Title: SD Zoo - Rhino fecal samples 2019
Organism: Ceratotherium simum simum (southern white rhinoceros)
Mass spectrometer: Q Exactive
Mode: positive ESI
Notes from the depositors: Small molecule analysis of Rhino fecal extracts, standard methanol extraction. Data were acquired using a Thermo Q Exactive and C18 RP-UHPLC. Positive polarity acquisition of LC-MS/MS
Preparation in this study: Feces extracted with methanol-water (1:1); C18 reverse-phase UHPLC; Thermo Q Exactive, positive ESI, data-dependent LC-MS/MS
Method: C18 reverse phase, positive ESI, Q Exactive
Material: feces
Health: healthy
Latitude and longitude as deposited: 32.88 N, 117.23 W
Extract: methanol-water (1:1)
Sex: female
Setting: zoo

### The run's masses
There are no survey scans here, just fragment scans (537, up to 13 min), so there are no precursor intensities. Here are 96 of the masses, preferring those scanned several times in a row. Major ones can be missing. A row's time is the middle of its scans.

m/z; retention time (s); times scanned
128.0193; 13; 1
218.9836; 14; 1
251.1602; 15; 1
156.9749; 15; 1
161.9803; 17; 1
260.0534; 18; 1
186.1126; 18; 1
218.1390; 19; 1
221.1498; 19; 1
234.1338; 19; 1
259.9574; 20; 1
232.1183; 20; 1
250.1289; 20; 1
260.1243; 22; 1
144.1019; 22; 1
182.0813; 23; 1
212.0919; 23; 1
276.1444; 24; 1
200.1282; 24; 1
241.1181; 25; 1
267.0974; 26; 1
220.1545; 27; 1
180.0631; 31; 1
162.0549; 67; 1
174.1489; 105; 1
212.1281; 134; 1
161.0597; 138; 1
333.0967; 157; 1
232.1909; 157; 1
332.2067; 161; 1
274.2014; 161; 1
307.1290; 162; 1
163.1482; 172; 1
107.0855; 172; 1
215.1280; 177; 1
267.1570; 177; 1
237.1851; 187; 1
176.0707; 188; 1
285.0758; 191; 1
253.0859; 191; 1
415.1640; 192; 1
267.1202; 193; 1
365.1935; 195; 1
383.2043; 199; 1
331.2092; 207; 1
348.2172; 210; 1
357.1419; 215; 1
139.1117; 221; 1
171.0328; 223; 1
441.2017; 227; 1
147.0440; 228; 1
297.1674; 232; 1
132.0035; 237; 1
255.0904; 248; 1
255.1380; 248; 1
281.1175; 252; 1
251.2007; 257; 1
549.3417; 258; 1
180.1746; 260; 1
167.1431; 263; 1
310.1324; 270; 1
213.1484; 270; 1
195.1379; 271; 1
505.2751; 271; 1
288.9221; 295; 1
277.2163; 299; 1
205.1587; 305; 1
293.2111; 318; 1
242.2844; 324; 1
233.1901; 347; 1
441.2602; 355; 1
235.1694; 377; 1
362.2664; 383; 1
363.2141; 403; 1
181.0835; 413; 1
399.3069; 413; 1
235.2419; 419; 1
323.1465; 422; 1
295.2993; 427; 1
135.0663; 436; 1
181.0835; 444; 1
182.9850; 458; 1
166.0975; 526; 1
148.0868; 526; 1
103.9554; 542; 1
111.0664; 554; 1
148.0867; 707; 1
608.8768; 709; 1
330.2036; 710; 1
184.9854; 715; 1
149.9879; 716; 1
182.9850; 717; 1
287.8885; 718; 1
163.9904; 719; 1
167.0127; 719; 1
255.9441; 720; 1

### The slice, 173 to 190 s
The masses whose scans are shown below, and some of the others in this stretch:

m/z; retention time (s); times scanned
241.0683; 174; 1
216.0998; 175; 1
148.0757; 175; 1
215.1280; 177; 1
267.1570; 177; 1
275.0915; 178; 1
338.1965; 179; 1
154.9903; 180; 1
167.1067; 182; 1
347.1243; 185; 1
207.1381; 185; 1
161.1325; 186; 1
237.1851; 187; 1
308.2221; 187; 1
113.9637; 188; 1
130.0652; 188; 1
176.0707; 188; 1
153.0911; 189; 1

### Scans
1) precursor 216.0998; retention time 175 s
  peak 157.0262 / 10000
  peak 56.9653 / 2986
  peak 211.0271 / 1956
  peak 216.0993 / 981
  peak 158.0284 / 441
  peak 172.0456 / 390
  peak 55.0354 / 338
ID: Best ion formula, uncertain: C11H15NNaO2+. This scan alone may not settle the call.
Peak assignments: m/z 157.0262 C8H6NaO2+ (C3H9N lost); m/z 216.0993 precursor

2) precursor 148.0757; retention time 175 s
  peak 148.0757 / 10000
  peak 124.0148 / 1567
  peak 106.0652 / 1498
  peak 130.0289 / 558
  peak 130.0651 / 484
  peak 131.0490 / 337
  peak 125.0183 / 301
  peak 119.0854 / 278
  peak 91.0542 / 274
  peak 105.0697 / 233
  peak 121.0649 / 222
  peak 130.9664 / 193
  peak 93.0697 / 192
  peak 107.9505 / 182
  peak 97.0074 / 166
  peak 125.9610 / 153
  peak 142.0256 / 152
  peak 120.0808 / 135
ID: Ion formula C9H10NO+; adduct and structure open.

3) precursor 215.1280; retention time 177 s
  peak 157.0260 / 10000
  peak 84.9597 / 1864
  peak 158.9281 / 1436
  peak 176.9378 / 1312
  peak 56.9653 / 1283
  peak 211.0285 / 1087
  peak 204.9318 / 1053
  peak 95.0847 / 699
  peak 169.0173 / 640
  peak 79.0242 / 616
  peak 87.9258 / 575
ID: Best ion formula, uncertain: C11H19O4+. This ion alone may not settle the call. Much of the strong signal is not assigned to this ion.

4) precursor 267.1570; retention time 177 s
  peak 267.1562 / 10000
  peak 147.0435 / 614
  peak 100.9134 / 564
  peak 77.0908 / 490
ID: Best ion formula, uncertain: C13H24NaO4+. Possibly formed in the source.

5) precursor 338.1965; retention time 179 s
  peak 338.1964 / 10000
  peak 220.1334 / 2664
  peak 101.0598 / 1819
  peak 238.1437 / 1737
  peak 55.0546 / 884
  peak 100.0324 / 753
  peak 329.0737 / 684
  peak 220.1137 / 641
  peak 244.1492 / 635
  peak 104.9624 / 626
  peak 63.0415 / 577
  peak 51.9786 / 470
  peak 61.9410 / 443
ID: Best ion formula, uncertain: C18H28NO5+. This scan alone may not settle the call.
Peak assignments: m/z 55.0546 C4H7+; m/z 101.0598 C5H9O2+; m/z 220.1334 C13H18NO2+; m/z 238.1437 C13H20NO3+; m/z 338.1964 precursor
Chance of each structure for C18H27NO5 [M+H]+: Neosarranicine, CC=C(C)C(=O)OC1CCN2CCC(COC(=O)C(=CC)CO)C12: 10%; 3,6-tigloyloxy-7-hydroxytropane, CC=C(C)C(=O)OC1CC2C(O)C(OC(=O)C(C)=CC)C(C1)N2C: 4%; something else: 86%

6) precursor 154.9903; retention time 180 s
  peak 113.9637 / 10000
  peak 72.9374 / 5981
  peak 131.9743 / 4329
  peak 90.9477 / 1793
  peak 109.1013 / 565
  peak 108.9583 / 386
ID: Likely inorganic or metal-containing ion.

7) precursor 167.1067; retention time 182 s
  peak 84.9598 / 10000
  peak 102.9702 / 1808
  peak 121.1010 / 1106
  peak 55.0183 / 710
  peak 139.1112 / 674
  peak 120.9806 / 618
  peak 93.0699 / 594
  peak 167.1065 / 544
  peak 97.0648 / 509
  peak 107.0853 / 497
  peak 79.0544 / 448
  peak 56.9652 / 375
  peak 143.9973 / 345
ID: Ion formula C10H15O2+; adduct and structure open. Much of the strong signal is not assigned to this ion.

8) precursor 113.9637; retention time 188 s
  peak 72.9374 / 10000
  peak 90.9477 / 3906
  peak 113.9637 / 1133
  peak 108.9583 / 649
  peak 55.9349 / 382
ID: Likely iron adduct ion: FeC2H4NO+.

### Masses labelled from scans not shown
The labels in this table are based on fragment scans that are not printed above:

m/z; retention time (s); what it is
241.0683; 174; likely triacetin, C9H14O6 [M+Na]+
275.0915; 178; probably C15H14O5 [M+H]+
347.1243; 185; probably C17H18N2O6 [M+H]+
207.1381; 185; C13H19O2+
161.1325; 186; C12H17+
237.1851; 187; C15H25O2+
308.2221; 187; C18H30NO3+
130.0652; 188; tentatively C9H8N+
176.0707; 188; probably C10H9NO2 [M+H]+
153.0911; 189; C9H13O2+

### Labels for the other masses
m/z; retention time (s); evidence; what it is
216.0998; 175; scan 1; tentatively C11H15NNaO2+
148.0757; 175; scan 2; probably C9H10NO+
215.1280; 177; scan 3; tentatively C11H19O4+ (the spectrum may be mixed)
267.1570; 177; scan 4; tentatively C13H24NaO4+
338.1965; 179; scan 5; tentatively C18H28NO5+
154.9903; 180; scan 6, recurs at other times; probably an inorganic or metal-containing ion (perhaps background, or a peak's tail)
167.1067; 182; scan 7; probably C10H15O2+ (the spectrum may be mixed)
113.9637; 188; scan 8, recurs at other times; probably an iron adduct ion (perhaps background, or a peak's tail)